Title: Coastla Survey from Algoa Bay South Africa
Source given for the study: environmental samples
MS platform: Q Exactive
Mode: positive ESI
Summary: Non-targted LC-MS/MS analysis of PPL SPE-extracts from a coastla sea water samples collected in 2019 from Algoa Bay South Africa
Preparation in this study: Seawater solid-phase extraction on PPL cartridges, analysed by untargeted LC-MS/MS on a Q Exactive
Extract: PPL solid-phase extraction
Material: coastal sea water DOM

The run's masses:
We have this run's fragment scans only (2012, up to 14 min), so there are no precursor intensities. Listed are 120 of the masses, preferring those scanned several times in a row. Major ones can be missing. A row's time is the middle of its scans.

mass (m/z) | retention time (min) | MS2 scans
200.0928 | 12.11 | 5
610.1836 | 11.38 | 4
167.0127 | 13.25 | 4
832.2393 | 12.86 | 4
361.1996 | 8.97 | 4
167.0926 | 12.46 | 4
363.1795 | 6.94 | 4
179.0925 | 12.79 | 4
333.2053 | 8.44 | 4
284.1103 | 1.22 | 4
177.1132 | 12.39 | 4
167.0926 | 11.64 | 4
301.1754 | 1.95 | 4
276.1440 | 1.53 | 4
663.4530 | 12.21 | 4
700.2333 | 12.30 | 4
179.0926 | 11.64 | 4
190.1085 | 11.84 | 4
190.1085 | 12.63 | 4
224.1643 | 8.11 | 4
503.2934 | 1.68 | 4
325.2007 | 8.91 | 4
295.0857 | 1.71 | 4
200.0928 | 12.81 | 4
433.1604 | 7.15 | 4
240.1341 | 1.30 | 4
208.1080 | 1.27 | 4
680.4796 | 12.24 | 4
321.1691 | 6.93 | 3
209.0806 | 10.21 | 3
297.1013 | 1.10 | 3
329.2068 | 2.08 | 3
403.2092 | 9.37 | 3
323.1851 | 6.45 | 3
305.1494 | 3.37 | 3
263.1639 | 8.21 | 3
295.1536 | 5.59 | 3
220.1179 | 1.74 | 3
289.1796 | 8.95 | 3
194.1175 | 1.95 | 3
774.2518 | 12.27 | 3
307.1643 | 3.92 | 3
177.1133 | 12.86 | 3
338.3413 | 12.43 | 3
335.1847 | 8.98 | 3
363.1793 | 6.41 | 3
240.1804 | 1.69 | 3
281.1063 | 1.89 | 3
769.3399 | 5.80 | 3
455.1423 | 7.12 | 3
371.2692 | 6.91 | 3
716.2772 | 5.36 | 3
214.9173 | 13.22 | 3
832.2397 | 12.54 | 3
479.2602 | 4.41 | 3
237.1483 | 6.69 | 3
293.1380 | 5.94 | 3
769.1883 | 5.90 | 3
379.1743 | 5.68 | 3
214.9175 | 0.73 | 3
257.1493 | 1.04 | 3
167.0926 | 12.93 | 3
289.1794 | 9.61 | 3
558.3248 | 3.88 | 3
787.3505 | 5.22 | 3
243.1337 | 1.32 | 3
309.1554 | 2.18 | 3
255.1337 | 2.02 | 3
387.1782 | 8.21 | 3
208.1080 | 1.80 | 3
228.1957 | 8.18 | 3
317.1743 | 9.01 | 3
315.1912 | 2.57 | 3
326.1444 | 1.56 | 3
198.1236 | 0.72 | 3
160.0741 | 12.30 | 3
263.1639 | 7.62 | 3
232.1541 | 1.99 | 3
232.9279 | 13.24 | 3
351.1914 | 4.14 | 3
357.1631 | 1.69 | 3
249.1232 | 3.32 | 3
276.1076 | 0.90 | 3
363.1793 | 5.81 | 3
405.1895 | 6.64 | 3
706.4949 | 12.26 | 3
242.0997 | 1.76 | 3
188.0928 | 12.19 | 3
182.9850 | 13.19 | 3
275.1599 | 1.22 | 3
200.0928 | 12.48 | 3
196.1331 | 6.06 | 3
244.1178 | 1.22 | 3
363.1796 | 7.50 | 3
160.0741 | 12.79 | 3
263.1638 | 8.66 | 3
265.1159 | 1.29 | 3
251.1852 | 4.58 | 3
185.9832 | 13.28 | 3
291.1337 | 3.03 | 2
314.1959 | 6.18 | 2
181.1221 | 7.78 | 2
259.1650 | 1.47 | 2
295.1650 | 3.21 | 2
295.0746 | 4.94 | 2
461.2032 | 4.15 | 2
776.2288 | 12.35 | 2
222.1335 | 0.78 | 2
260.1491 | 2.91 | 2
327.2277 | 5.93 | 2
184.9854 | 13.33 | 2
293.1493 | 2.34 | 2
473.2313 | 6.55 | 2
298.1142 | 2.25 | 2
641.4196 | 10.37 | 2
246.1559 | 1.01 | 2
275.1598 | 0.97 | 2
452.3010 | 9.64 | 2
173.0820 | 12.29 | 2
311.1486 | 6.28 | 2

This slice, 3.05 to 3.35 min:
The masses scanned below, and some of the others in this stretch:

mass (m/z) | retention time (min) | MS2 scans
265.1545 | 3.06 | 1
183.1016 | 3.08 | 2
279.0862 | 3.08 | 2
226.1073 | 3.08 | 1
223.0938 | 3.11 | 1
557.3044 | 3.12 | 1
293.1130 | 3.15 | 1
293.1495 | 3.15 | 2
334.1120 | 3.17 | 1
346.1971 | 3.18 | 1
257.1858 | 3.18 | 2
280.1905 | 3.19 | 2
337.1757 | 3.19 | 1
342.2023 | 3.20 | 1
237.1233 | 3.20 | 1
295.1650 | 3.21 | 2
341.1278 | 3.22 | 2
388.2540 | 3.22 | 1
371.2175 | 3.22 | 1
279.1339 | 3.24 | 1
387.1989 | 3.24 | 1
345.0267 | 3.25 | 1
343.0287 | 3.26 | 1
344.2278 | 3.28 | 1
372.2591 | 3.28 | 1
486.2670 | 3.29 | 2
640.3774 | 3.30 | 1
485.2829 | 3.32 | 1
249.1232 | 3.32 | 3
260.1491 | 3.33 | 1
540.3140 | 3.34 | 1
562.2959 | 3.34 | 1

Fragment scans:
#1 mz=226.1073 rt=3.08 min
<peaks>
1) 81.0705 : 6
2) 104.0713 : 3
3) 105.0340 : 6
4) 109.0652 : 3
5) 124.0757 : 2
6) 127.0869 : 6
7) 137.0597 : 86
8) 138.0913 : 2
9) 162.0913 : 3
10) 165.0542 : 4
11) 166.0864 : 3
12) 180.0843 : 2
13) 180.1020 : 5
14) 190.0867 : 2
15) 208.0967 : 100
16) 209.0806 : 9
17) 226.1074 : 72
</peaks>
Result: C11H16NO4+; most likely C11H15NO4 as [M+H]+. No structure assigned. Estimated probability 0.89.
Fragment ions:
81.0705 C6H9+
105.0340 C7H5O+
137.0597 C8H9O2+
180.1020 C10H14NO2+
208.0967 C11H14NO3+
209.0806 C11H13O4+
226.1074 C11H16NO4+ (precursor)

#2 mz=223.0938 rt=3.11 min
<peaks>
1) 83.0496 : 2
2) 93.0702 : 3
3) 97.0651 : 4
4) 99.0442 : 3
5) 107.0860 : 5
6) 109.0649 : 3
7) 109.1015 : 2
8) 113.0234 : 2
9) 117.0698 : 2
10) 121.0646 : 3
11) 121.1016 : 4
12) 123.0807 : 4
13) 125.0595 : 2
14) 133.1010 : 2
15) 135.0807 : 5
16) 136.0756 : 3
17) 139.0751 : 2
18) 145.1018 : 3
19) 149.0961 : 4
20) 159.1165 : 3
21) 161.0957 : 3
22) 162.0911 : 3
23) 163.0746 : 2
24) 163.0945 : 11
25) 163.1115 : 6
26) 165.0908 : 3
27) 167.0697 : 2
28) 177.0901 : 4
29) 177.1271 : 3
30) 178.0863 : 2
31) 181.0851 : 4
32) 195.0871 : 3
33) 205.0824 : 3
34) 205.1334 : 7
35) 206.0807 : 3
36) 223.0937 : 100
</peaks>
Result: Ion formula C10H16NaO4+; adduct and structure open. Another ion of the same compound would help confirm this.

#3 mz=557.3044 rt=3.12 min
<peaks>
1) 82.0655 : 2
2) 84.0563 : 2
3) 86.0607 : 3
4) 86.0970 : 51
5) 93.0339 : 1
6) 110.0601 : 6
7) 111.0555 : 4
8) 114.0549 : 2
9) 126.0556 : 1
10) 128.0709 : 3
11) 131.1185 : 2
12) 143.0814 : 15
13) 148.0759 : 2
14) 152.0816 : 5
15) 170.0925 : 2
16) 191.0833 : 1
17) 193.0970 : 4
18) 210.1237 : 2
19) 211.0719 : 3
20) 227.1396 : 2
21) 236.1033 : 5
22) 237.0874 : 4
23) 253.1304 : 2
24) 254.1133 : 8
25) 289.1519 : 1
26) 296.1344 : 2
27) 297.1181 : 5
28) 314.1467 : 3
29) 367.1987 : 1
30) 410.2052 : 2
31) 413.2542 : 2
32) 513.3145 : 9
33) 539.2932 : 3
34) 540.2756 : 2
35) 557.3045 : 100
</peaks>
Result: By mass alone: 143.0814 C6H11N2O2+, 128.0709 C6H10NO2+, 111.0555 C5H7N2O+, 110.0601 C6H8NO+, 86.0970 C5H12N+, 86.0607 C4H8NO+. Commonly read as 86.0970 (leucine or isoleucine immonium), though other structures fit. Ranked ion formulas (unconfirmed): C23H41N8O8+ 0.20.

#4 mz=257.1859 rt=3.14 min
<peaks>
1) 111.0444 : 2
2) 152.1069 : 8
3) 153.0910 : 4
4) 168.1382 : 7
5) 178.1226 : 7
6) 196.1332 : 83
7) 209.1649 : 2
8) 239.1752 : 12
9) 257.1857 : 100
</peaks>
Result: C13H25N2O3+; most likely C13H24N2O3 as [M+H]+. No structure assigned. Estimated probability 0.80.
Fragment ions:
152.1069 C9H14NO+
153.0910 C9H13O2+
168.1382 C10H18NO+
178.1226 C11H16NO+
196.1332 C11H18NO2+
239.1752 C13H23N2O2+
257.1857 C13H25N2O3+ (precursor)

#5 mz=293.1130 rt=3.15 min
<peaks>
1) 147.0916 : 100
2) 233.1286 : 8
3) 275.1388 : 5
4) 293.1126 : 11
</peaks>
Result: C14H17N2O5+; most likely C14H16N2O5 as [M+H]+. No structure assigned. Estimated probability 0.79.
Fragment ions:
147.0916 C9H11N2+
293.1126 C14H17N2O5+ (precursor)

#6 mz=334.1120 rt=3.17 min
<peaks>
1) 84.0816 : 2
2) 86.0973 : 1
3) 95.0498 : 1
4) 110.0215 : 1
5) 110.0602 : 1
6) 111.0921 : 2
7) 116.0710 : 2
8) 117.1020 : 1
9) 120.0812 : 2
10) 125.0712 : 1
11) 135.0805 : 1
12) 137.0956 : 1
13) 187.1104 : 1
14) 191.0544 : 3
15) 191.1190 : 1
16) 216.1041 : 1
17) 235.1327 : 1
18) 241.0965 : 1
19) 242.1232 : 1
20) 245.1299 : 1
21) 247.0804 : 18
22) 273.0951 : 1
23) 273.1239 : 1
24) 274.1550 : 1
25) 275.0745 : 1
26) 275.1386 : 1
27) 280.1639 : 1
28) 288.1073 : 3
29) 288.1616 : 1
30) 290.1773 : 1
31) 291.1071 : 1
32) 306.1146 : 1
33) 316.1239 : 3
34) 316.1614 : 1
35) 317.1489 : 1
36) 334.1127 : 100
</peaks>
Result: Tentative composition C12H17N5NaO5+. Estimated probability 0.64.
Fragment ions:
84.0816 C5H10N+
86.0973 C5H12N+
95.0498 C6H7O+
110.0215 C3H5NNaO2+
110.0602 C6H8NO+
111.0921 C6H11N2+
116.0710 C5H10NO2+
117.1020 C5H13N2O+
120.0812 C8H10N+
125.0712 C6H9N2O+
135.0805 C9H11O+
137.0956 C9H13O+
191.0544 C6H8N4NaO2+
191.1190 C11H15N2O+
247.0804 C9H12N4NaO3+
288.1073 C11H15N5NaO3+
291.1071 C11H16N4NaO4+
334.1127 C12H17N5NaO5+ (precursor)

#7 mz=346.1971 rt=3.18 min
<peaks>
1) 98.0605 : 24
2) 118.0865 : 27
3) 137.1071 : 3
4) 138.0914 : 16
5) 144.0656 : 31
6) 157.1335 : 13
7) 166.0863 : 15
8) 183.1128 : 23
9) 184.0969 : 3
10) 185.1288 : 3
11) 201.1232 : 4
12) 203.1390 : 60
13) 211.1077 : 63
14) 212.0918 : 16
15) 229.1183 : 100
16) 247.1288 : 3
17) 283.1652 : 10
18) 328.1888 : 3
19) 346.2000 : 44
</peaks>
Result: C15H28N3O6+; most likely C15H27N3O6 as [M+H]+. No structure assigned. Estimated probability 1.00. Class: Carboxylic acids and derivatives.
Fragment ions:
98.0605 C5H8NO+
118.0865 C5H12NO2+
138.0914 C8H12NO+
144.0656 C6H10NO3+
157.1335 C8H17N2O+
166.0863 C9H12NO2+
183.1128 C9H15N2O2+
201.1232 C9H17N2O3+
203.1390 C9H19N2O3+
211.1077 C10H15N2O3+
212.0918 C10H14NO4+
229.1183 C10H17N2O4+
283.1652 C14H23N2O4+
346.2000 C15H28N3O6+ (precursor)

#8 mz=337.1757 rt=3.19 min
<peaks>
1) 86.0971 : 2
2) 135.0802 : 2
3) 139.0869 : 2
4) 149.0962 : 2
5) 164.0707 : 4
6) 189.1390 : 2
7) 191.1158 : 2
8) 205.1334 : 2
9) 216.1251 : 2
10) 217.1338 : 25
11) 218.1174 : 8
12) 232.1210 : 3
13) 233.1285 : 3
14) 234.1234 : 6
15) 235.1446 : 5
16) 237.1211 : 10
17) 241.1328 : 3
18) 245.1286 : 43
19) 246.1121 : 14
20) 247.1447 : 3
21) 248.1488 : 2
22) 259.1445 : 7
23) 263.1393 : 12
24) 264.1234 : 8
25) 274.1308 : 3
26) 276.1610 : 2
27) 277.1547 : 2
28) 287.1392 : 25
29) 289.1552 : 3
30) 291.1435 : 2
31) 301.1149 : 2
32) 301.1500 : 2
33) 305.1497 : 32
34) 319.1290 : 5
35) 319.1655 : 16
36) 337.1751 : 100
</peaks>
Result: Tentative composition C17H25N2O5+. Estimated probability 0.79.
Fragment ions:
139.0869 C7H11N2O+
164.0707 C9H10NO2+
189.1390 C12H17N2+
205.1334 C12H17N2O+
217.1338 C13H17N2O+
218.1174 C13H16NO2+
233.1285 C13H17N2O2+
235.1446 C13H19N2O2+
245.1286 C14H17N2O2+
246.1121 C14H16NO3+
247.1447 C14H19N2O2+
259.1445 C15H19N2O2+
263.1393 C14H19N2O3+
264.1234 C14H18NO4+
276.1610 C16H22NO3+
277.1547 C15H21N2O3+
287.1392 C16H19N2O3+
289.1552 C16H21N2O3+
305.1497 C16H21N2O4+
319.1655 C17H23N2O4+
337.1751 C17H25N2O5+ (precursor)

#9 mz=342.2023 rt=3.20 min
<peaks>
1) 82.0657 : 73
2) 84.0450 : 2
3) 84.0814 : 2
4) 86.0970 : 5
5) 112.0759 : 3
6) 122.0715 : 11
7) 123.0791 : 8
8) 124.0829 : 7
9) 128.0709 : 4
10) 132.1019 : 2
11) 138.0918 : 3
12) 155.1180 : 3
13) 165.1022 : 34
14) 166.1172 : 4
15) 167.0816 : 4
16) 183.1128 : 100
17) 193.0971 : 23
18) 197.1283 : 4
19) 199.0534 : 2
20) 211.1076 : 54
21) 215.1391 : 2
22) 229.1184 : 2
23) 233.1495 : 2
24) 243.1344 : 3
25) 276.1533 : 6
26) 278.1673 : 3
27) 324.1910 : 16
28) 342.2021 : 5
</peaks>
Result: Ion formula C16H28N3O5+; adduct and structure open. Estimated probability 0.98.
Fragment ions:
82.0657 C5H8N+
86.0970 C5H12N+
122.0715 C6H8N3+
165.1022 C9H13N2O+
183.1128 C9H15N2O2+
193.0971 C10H13N2O2+
197.1283 C10H17N2O2+
211.1076 C10H15N2O3+
342.2021 C16H28N3O5+ (precursor)

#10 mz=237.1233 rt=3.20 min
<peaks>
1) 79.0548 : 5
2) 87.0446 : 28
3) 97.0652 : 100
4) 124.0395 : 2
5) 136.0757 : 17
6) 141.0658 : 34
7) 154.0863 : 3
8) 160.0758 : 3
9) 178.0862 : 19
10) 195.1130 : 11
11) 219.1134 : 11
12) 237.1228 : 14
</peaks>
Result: Ion formula C12H17N2O3+; adduct and structure open. Estimated probability 1.00.
Fragment ions:
79.0548 C6H7+
87.0446 C4H7O2+
97.0652 C6H9O+
136.0757 C8H10NO+
141.0658 C6H9N2O2+
178.0862 C10H12NO2+
195.1130 C10H15N2O2+
219.1134 C12H15N2O2+
237.1228 C12H17N2O3+ (precursor)

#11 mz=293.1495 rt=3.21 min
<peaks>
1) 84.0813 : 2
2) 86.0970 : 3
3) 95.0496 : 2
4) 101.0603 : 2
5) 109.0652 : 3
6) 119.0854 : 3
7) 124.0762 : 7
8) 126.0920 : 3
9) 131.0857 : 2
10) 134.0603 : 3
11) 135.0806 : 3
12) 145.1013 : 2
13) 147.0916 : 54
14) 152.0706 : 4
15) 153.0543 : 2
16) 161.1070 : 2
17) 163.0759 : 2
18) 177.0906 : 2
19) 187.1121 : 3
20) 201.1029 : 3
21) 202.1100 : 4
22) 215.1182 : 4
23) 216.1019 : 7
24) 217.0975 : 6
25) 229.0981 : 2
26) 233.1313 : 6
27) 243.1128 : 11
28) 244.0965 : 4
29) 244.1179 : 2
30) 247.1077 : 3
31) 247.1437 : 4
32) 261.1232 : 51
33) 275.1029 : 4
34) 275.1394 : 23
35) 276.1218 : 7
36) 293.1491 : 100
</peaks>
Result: Ion formula C15H21N2O4+; adduct and structure open. Estimated probability 0.98.
Fragment ions:
84.0813 C5H10N+
86.0970 C5H12N+
95.0496 C6H7O+
101.0603 C5H9O2+
109.0652 C7H9O+
119.0854 C9H11+
124.0762 C7H10NO+
126.0920 C7H12NO+
131.0857 C10H11+
134.0603 C8H8NO+
135.0806 C9H11O+
145.1013 C11H13+
147.0916 C9H11N2+
152.0706 C8H10NO2+
153.0543 C8H9O3+
161.1070 C10H13N2+
163.0759 C10H11O2+
177.0906 C11H13O2+
187.1121 C13H15O+
201.1029 C12H13N2O+
215.1182 C13H15N2O+
216.1019 C13H14NO2+
217.0975 C12H13N2O2+
229.0981 C13H13N2O2+
243.1128 C14H15N2O2+
244.0965 C14H14NO3+
247.1077 C13H15N2O3+
247.1437 C14H19N2O2+
261.1232 C14H17N2O3+
275.1394 C15H19N2O3+
293.1491 C15H21N2O4+ (precursor)

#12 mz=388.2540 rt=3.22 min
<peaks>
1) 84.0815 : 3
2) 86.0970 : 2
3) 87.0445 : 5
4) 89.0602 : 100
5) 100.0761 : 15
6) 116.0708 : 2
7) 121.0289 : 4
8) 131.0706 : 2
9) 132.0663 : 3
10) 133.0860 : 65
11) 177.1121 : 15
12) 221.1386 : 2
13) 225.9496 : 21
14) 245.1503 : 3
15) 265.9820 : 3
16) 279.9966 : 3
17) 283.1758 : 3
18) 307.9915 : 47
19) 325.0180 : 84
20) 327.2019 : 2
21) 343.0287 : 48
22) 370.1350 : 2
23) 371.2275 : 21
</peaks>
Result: [M+NH4]+ of C16H34O9, probably Octaethylene glycol, OCCOCCOCCOCCOCCOCCOCCOCCO. Estimated probability 0.83.
Fragment ions:
87.0445 C4H7O2+
89.0602 C4H9O2+
133.0860 C6H13O3+
177.1121 C8H17O4+
371.2275 C16H35O9+
Chance of each structure for C16H34O9 [M+NH4]+:
Octaethylene glycol, OCCOCCOCCOCCOCCOCCOCCOCCO: 0.83
not listed: 0.17

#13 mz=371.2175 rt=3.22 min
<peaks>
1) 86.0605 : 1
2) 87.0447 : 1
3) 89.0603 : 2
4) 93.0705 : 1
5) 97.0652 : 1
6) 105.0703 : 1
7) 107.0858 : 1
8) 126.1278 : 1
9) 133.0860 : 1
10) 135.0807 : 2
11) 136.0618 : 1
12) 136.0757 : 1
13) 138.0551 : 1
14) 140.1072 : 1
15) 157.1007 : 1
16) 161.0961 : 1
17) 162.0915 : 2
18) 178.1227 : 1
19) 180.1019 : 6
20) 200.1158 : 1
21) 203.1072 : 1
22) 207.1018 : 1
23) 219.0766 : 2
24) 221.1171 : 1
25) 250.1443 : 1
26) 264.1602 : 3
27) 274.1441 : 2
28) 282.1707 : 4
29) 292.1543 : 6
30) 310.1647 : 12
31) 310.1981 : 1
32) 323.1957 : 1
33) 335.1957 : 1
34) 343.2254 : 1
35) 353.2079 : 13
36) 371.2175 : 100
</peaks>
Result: Tentative composition C18H31N2O6+. Estimated probability 0.62.
Fragment ions:
86.0605 C4H8NO+
87.0447 C4H7O2+
89.0603 C4H9O2+
93.0705 C7H9+
97.0652 C6H9O+
105.0703 C8H9+
107.0858 C8H11+
126.1278 C8H16N+
133.0860 C6H13O3+
135.0807 C9H11O+
136.0757 C8H10NO+
138.0551 C7H8NO2+
140.1072 C8H14NO+
157.1007 C12H13+
161.0961 C11H13O+
162.0915 C10H12NO+
178.1227 C11H16NO+
180.1019 C10H14NO2+
203.1072 C13H15O2+
207.1018 C12H15O3+
221.1171 C13H17O3+
250.1443 C14H20NO3+
264.1602 C15H22NO3+
274.1441 C16H20NO3+
282.1707 C15H24NO4+
292.1543 C16H22NO4+
310.1647 C16H24NO5+
353.2079 C18H29N2O5+
371.2175 C18H31N2O6+ (precursor)

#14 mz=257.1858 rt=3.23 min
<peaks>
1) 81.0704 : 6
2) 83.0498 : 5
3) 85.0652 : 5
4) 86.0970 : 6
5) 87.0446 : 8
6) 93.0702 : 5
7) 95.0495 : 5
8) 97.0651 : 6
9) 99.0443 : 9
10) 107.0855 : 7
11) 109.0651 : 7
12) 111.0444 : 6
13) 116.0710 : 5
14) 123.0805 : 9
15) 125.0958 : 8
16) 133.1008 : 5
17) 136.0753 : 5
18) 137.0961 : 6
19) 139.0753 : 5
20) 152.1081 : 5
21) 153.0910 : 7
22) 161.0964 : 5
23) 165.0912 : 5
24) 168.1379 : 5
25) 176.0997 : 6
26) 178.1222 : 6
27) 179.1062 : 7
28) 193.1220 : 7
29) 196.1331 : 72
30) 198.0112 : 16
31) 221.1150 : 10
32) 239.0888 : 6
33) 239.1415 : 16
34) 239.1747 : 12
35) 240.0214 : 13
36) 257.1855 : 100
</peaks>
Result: C13H25N2O3+; most likely C13H24N2O3 as [M+H]+. No structure assigned. Estimated probability 0.81.
Fragment ions:
81.0704 C6H9+
83.0498 C5H7O+
85.0652 C5H9O+
86.0970 C5H12N+
87.0446 C4H7O2+
93.0702 C7H9+
95.0495 C6H7O+
97.0651 C6H9O+
99.0443 C5H7O2+
107.0855 C8H11+
109.0651 C7H9O+
111.0444 C6H7O2+
116.0710 C5H10NO2+
123.0805 C8H11O+
125.0958 C8H13O+
133.1008 C10H13+
136.0753 C8H10NO+
137.0961 C9H13O+
139.0753 C8H11O2+
152.1081 C9H14NO+
153.0910 C9H13O2+
161.0964 C11H13O+
165.0912 C10H13O2+
168.1379 C10H18NO+
178.1222 C11H16NO+
179.1062 C11H15O2+
193.1220 C12H17O2+
196.1331 C11H18NO2+
257.1855 C13H25N2O3+ (precursor)

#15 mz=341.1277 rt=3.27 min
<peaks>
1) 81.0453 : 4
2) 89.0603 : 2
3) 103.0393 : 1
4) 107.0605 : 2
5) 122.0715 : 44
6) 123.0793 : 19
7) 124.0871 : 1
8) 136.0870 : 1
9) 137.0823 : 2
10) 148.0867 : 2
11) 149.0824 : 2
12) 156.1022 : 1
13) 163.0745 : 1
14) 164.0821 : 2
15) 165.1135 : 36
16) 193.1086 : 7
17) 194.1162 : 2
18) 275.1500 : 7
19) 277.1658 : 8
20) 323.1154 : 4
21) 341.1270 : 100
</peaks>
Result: By mass alone: 165.1135 C8H13N4+, 149.0824 C7H9N4+, 148.0867 C8H10N3+, 137.0823 C6H9N4+, 122.0715 C6H8N3+, 81.0453 C4H5N2+. Ranked ion formulas (unconfirmed): C14H21N4O4S+ 0.31.

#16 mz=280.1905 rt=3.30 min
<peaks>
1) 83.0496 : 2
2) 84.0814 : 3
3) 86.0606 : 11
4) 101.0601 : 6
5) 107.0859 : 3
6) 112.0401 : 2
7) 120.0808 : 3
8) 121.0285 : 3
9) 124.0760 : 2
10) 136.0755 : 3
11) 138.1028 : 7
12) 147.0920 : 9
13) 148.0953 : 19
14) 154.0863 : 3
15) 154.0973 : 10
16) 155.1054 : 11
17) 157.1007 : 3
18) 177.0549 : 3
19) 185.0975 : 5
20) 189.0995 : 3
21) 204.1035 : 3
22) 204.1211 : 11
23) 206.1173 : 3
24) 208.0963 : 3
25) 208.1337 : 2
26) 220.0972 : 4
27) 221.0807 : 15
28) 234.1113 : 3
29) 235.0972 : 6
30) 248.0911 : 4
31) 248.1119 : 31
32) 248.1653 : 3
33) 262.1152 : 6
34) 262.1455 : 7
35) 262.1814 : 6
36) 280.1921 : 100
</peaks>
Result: Tentative composition C16H26NO3+.

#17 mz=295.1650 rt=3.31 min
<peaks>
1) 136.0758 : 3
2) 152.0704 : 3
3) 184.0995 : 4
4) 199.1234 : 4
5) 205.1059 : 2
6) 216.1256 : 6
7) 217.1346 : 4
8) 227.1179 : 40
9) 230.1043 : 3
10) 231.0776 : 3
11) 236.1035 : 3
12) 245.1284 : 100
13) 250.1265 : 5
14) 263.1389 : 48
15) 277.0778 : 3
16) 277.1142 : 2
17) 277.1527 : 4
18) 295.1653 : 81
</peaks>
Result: Tentative composition C15H23N2O4+. Estimated probability 0.81.
Fragment ions:
217.1346 C13H17N2O+
227.1179 C14H15N2O+
245.1284 C14H17N2O2+
263.1389 C14H19N2O3+
295.1653 C15H23N2O4+ (precursor)

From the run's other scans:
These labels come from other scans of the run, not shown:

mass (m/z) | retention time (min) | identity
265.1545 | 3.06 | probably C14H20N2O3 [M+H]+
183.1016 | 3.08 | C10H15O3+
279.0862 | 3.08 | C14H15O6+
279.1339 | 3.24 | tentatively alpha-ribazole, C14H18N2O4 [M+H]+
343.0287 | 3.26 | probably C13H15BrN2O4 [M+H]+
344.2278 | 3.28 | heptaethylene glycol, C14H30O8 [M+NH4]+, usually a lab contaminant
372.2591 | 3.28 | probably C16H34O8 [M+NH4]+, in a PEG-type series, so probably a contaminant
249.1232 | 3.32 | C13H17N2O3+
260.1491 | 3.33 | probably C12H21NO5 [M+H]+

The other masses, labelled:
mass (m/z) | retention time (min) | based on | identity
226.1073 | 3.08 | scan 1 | probably C11H15NO4 [M+H]+
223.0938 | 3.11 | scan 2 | probably C10H16NaO4+
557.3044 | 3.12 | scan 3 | unknown
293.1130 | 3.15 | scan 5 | probably C14H16N2O5 [M+H]+
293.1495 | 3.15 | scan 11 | C15H21N2O4+
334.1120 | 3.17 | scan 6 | tentatively C12H17N5NaO5+
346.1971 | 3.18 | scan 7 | probably C15H27N3O6 [M+H]+
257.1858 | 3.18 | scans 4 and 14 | probably C13H24N2O3 [M+H]+
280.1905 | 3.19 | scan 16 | tentatively C16H26NO3+
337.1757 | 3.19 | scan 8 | tentatively C17H25N2O5+
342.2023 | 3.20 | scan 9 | C16H28N3O5+
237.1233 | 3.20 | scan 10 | C12H17N2O3+
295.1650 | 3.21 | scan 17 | tentatively C15H23N2O4+
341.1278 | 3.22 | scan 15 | unknown
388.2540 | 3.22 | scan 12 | likely Octaethylene glycol, C16H34O9 [M+NH4]+, usually a lab contaminant
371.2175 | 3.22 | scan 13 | tentatively C18H31N2O6+
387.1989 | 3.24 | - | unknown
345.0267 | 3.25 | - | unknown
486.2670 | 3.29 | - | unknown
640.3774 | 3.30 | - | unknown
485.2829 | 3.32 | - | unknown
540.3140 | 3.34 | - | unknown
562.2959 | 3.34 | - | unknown